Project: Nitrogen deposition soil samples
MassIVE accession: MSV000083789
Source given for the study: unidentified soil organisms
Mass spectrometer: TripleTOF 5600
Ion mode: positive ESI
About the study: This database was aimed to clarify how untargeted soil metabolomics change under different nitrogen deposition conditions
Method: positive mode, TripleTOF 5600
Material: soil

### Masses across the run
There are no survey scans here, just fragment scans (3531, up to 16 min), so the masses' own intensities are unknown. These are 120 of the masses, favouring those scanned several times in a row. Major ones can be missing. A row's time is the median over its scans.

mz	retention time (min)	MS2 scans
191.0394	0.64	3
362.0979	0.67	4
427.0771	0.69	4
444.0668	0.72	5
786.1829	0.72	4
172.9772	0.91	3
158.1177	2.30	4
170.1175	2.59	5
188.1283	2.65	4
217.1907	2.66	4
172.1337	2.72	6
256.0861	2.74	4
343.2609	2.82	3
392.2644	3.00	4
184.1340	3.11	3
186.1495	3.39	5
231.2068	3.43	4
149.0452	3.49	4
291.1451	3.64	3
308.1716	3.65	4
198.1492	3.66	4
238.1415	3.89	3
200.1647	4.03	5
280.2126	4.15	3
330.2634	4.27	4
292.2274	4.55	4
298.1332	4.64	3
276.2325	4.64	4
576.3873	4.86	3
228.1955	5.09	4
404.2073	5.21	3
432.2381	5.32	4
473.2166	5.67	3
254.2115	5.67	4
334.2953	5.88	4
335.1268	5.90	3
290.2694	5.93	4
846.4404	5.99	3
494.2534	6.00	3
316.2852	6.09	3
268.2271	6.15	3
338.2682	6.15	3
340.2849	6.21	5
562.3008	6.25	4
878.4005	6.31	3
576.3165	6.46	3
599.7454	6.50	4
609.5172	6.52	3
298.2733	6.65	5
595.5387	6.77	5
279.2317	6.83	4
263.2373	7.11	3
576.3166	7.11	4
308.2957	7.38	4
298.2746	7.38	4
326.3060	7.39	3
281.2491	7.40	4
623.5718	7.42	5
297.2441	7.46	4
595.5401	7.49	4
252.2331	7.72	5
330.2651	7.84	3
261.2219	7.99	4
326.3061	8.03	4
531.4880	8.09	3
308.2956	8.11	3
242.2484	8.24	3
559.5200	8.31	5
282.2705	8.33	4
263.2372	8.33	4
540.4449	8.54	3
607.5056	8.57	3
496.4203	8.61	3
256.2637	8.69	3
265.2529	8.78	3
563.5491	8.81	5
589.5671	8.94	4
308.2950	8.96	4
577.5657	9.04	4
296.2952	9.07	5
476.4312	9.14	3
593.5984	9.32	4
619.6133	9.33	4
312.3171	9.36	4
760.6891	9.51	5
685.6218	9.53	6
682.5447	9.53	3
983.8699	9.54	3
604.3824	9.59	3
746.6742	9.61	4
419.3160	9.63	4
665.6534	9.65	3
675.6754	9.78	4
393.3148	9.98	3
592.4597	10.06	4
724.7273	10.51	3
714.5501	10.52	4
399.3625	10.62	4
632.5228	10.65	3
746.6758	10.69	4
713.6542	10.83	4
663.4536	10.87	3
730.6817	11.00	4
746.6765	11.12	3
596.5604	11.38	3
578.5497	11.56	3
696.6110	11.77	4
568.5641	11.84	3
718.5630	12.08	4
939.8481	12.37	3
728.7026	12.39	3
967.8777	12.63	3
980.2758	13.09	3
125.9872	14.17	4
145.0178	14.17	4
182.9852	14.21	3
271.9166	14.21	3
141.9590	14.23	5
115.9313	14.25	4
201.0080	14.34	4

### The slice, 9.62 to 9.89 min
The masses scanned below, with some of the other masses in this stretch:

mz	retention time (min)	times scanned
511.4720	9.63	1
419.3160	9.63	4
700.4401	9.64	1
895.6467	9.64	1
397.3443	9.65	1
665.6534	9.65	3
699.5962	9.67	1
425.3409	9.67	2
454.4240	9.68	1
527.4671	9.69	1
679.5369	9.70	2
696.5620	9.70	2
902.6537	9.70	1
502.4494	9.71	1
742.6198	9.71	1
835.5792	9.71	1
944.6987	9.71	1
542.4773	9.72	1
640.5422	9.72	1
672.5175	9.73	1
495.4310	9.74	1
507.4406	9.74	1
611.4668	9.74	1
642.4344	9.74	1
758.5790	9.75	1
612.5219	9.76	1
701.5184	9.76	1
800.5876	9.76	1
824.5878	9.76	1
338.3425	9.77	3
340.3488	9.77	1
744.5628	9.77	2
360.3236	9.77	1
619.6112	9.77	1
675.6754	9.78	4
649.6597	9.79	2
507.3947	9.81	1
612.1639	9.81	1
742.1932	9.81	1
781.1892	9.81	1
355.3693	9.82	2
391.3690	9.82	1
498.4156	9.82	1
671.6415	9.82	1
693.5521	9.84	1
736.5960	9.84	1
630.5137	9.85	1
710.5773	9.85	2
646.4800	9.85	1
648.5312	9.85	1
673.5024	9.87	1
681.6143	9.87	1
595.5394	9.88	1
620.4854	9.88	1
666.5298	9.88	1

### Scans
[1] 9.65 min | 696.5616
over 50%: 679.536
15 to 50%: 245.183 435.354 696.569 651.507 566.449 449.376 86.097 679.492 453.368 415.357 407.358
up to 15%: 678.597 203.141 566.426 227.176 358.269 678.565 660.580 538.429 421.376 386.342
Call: C38H74N5O6+; most likely C38H70N4O6 as [M+NH4]+. No structure assigned. This scan alone may not settle the call. Estimated probability 0.84.
Peak formulas, by exact mass: 86.097 = C5H12N+; 203.141 = C9H19N2O3+; 227.176 = C12H23N2O2+; 358.269 = C18H36N3O4+; 386.342 = C26H44NO+; 407.358 = C20H47N4O4+; 421.376 = C21H49N4O4+; 435.354 = C21H47N4O5+; 449.376 = C27H49N2O3+; 538.429 = C35H56NO3+; 566.426 = C30H56N5O5+ (loss of C8H18O); 566.449 = C36H58N2O3+•; 651.507 = C36H67N4O6+ (loss of C2H7N); 679.536 = C38H71N4O6+ (loss of NH3); 696.569 = C38H74N5O6+ precursor

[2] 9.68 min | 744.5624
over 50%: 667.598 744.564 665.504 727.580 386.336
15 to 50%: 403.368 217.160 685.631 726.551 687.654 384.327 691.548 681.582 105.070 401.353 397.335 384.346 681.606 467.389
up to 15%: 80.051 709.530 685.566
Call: Tentative composition C41H78NO10+. This scan alone may not settle the call.

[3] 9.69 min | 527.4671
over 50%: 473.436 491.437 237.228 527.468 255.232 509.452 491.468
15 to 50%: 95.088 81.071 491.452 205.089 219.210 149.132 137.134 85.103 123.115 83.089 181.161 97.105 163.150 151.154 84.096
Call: Composition C32H63O5+; not identified further.

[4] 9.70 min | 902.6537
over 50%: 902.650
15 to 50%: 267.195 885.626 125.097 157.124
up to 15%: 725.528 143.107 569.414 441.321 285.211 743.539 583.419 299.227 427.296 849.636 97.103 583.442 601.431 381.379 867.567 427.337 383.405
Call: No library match. No formula scored well. Losses from the precursor: NH3 to 885.626. By mass alone: 97.103 C7H13+.

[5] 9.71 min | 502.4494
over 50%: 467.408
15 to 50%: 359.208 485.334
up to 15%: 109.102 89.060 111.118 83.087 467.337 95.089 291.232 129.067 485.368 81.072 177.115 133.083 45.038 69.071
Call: Tentative composition C29H60NO5+. Estimated probability 0.53.
Peak formulas, by exact mass: 109.102 = C8H13+; 111.118 = C8H15+; 467.408 = C29H55O4+ (loss of H2O + NH3)

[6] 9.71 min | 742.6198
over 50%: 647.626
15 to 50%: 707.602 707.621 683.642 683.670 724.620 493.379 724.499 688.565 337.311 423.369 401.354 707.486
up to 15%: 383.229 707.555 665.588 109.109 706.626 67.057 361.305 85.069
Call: Likely the lipid HexCer 37:1;O2 (C43H83NO8, [M+H]+).

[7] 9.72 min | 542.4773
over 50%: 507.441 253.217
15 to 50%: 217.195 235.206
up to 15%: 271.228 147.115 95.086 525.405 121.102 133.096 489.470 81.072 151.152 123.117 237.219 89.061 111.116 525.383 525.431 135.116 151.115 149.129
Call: C32H64NO5+; most likely C32H60O5 as [M+NH4]+. No structure assigned. Estimated probability 0.95.
Peak formulas, by exact mass: 95.086 = C7H11+; 111.116 = C8H15+; 121.102 = C9H13+; 123.117 = C9H15+; 135.116 = C10H15+; 217.195 = C16H25+; 235.206 = C16H27O+; 253.217 = C16H29O2+; 271.228 = C16H31O3+; 507.441 = C32H59O4+ (loss of H2O + NH3)

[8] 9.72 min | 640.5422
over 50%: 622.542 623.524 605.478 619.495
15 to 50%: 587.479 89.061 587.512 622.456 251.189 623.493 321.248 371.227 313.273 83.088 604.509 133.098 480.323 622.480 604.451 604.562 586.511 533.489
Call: Tentative composition C40H75KNO2+. This ion alone may not settle the call.

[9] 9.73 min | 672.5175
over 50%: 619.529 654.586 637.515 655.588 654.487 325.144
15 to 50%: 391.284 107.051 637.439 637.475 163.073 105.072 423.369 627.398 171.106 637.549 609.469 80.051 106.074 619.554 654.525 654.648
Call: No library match. No formula scored well.

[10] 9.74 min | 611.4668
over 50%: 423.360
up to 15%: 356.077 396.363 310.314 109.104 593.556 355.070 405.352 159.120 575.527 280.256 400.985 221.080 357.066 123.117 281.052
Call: Tentative composition C39H63O5+. Estimated probability 0.68.
Ranked candidates for C39H62O5 [M+H]+: C=CC1C2CCC(O2)C1C(O)OC1CCC2(C)C(CCC3(C)C2CC=C2C4CC(C)(C(O)OC)CCC4(C)CCC23C)C1C 0.35; not listed 0.65
Peak formulas, by exact mass: 423.360 = C30H47O+ (loss of C9H16O4)

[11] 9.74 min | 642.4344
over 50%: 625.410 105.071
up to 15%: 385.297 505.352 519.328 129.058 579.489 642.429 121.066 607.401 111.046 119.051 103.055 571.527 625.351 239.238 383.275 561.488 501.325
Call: Tentative composition C38H60NO7+. Estimated probability 0.51.
Ranked candidates for C38H56O7 [M+NH4]+: CCCCCCCCCCCCCCCC(=O)OCC(O)C1OC(c2ccc(C)cc2)OC2COC(c3ccc(C)cc3)OC21 (in silico) 0.10; not listed 0.90
Peak formulas, by exact mass: 105.071 = C8H9+; 121.066 = C8H9O+; 385.297 = C22H41O5+; 505.352 = C30H49O6+ (loss of C8H11NO); 607.401 = C38H55O6+ (loss of H2O + NH3); 625.410 = C38H57O7+ (loss of NH3)

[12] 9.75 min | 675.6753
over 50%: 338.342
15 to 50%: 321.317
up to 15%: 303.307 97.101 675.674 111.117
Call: Composition C44H87N2O2+; not identified further. Estimated probability 0.98.
Peak formulas, by exact mass: 303.307 = C22H39+; 321.317 = C22H41O+; 338.342 = C22H44NO+; 675.674 = C44H87N2O2+ precursor

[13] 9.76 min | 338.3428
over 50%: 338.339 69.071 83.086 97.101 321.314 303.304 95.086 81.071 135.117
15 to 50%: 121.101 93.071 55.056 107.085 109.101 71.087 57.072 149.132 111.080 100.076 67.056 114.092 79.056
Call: [M+H]+ of FA 22:1 amide, C22H43NO; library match, given at the level the spectrum supports. Double-bond position and branching are not determined. (fatty acid amide).
Peak formulas, by exact mass: 71.087 = C5H11+; 79.056 = C6H7+; 81.071 = C6H9+; 83.086 = C6H11+; 93.071 = C7H9+; 95.086 = C7H11+; 97.101 = C7H13+; 100.076 = C5H10NO+; 107.085 = C8H11+; 109.101 = C8H13+; 111.080 = C7H11O+; 114.092 = C6H12NO+; 121.101 = C9H13+; 135.117 = C10H15+; 149.132 = C11H17+; 303.304 = C22H39+ (loss of H2O + NH3); 321.314 = C22H41O+ (loss of NH3); 338.339 = C22H44NO+ precursor

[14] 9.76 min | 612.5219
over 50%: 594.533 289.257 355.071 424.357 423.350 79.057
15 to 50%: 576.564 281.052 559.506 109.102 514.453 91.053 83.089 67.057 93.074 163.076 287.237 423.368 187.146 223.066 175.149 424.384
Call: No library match. No formula scored well. By mass alone: 109.102 C8H13+.

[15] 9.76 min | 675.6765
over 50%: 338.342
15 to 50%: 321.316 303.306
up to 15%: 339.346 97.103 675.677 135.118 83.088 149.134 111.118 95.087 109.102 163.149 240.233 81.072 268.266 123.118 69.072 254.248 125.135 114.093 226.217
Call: Appears at about the same time as scan 13, and the two masses fit one molecule, C22H43NO, as [M+H]+ there and [2M+H]+ here. The ion is then C44H87N2O2+.
Peak formulas, by exact mass: 97.103 = C7H13+; 135.118 = C10H15+; 149.134 = C11H17+; 303.306 = C22H39+; 321.316 = C22H41O+; 338.342 = C22H44NO+; 675.677 = C44H87N2O2+ precursor

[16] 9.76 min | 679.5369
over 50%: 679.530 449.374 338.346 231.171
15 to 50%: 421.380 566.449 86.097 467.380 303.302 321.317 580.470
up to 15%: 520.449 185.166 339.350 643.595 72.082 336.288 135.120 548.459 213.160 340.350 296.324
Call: Elutes with scan 1, and together they fit one molecule, C38H70N4O6, as [M+NH4]+ there and [M+H]+ here. Going by this scan only: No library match. No formula scored well. By mass alone: 86.097 C5H12N+.

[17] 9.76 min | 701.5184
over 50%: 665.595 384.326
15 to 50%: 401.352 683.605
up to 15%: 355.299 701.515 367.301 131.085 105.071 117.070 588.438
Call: Comes out with scan 1, and together they fit one molecule, C38H70N4O6, as [M+NH4]+ there and [M+Na]+ here. The ion is then C38H70N4NaO6+.

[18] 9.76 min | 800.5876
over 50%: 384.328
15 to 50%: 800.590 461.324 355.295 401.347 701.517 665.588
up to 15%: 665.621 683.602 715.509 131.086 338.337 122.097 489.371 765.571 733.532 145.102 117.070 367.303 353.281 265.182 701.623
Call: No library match. No formula scored well. By mass alone: 145.102 C11H13+, 131.086 C10H11+, 122.097 C8H12N+, 117.070 C9H9+.

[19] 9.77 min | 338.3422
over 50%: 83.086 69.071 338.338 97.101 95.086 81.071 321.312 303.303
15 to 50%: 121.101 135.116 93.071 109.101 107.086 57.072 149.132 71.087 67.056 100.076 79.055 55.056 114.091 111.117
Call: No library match. Ranked ion formulas (unconfirmed): C22H44NO+ 0.90. The first would be C22H43NO as [M+H]+. Assuming C22H44NO+: fragment formulas: 149.132 C11H17+, 135.116 C10H15+, 121.101 C9H13+, 114.091 C6H12NO+, 111.117 C8H15+, 109.101 C8H13+, 107.086 C8H11+, 100.076 C5H10NO+, 97.101 C7H13+, 95.086 C7H11+, 93.071 C7H9+, 83.086 C6H11+, 81.071 C6H9+, 79.055 C6H7+, 71.087 C5H11+, 69.071 C5H9+.

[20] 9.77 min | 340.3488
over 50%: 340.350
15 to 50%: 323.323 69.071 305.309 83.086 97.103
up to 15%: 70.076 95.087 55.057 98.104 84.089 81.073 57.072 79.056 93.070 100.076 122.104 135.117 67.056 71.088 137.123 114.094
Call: Tentative composition C22H44NO+. The selected precursor is its M+2 isotope peak.

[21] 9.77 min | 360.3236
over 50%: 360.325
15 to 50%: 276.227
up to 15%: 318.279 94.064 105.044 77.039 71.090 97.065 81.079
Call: Elutes with scan 13, and together they fit one molecule, C22H43NO, as [M+H]+ there and [M+Na]+ here. That would make the ion C22H43NNaO+.

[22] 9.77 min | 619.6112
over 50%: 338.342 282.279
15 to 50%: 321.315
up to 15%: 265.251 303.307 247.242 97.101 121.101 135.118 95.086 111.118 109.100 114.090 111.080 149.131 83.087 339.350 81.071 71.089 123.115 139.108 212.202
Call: C40H79N2O2+; most likely C40H78N2O2 as [M+H]+. No structure assigned. Estimated probability 0.75.
Peak formulas, by exact mass: 95.086 = C7H11+; 97.101 = C7H13+; 111.118 = C8H15+; 121.101 = C9H13+; 135.118 = C10H15+; 247.242 = C18H31+; 282.279 = C18H36NO+; 303.307 = C22H39+; 321.315 = C22H41O+; 338.342 = C22H44NO+

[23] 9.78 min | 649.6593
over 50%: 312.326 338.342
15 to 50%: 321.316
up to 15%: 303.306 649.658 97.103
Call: Tentative composition C42H85N2O2+. Estimated probability 0.62.
Peak formulas, by exact mass: 303.306 = C22H39+; 312.326 = C20H42NO+; 321.316 = C22H41O+; 338.342 = C22H44NO+; 649.658 = C42H85N2O2+ precursor

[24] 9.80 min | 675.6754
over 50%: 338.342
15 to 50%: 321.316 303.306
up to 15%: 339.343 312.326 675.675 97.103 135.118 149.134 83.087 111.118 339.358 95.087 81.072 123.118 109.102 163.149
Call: Elutes with scan 13, and together they fit one molecule, C22H43NO, as [M+H]+ there and [2M+H]+ here. The ion is then C44H87N2O2+.
Peak formulas, by exact mass: 303.306 = C22H39+; 312.326 = C20H42NO+; 321.316 = C22H41O+; 338.342 = C22H44NO+; 675.675 = C44H87N2O2+ precursor

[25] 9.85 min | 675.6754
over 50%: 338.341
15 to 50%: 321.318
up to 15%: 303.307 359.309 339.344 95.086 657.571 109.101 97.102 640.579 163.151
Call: Elutes with scan 13, and together they fit one molecule, C22H43NO, as [M+H]+ there and [2M+H]+ here. That would make the ion C44H87N2O2+.
Peak formulas, by exact mass: 303.307 = C22H39+; 321.318 = C22H41O+; 338.341 = C22H44NO+

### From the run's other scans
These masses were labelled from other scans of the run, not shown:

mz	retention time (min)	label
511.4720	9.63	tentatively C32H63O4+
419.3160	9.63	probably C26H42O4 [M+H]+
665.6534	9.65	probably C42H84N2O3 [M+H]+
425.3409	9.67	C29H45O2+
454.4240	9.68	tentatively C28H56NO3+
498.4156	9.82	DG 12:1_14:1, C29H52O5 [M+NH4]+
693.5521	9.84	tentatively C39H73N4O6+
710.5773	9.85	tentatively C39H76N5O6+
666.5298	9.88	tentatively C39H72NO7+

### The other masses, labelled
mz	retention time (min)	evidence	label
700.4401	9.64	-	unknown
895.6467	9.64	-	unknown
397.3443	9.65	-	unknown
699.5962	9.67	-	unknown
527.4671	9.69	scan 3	probably C32H63O5+
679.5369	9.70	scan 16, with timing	probably [M+H]+ of the molecule that gives 696.5620 (C38H70N4O6)
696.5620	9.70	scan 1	probably C38H70N4O6 [M+NH4]+
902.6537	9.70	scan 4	unknown
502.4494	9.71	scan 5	tentatively C29H60NO5+
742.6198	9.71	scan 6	likely HexCer 37:1;O2, C43H83NO8 [M+H]+
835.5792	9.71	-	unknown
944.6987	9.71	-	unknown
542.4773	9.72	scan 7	probably C32H60O5 [M+NH4]+
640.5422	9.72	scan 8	tentatively C40H75KNO2+
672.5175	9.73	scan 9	unknown
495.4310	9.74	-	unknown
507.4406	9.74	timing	probably [M+H-H2O]+ of the molecule that gives 542.4773 (C32H60O5)
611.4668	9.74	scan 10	tentatively C39H63O5+
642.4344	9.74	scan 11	tentatively C38H60NO7+
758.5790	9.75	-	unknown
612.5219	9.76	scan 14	unknown
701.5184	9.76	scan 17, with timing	probably [M+Na]+ of the molecule that gives 696.5620 (C38H70N4O6)
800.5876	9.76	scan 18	unknown
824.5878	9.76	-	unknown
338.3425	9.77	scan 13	putatively FA 22:1 amide, C22H43NO [M+H]+, usually a lab contaminant
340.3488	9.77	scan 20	perhaps an isotope peak of C22H44NO+
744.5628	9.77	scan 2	tentatively C41H78NO10+
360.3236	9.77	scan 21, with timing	probably [M+Na]+ of the molecule that gives 338.3425 (putatively FA 22:1 amide), usually a lab contaminant
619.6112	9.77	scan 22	probably C40H78N2O2 [M+H]+
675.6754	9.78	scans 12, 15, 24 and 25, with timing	probably [2M+H]+ of the molecule that gives 338.3425 (putatively FA 22:1 amide), usually a lab contaminant
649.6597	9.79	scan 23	tentatively C42H85N2O2+
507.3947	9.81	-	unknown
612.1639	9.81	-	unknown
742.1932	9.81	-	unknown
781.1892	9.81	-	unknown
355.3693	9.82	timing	probably [M+NH4]+ of the molecule that gives 338.3425 (putatively FA 22:1 amide), usually a lab contaminant
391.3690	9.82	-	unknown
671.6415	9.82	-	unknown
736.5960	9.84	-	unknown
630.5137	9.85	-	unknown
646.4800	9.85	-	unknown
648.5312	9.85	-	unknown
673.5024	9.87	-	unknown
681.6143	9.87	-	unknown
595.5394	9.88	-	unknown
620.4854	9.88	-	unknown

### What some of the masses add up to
- At 9.70 min, 3 masses probably come from one molecule, C38H70N4O6: 696.5620 [M+NH4]+, 679.5369 [M+H]+ and 701.5184 [M+Na]+.
- At 9.72 min, 2 masses probably come from one molecule, C32H60O5: 542.4773 [M+NH4]+ and 507.4406 [M+H-H2O]+.
- At 9.77 min, 4 masses probably come from one molecule, putatively FA 22:1 amide (C22H43NO), usually a lab contaminant: 338.3425 [M+H]+, 360.3236 [M+Na]+, 355.3693 [M+NH4]+ and 675.6754 [2M+H]+.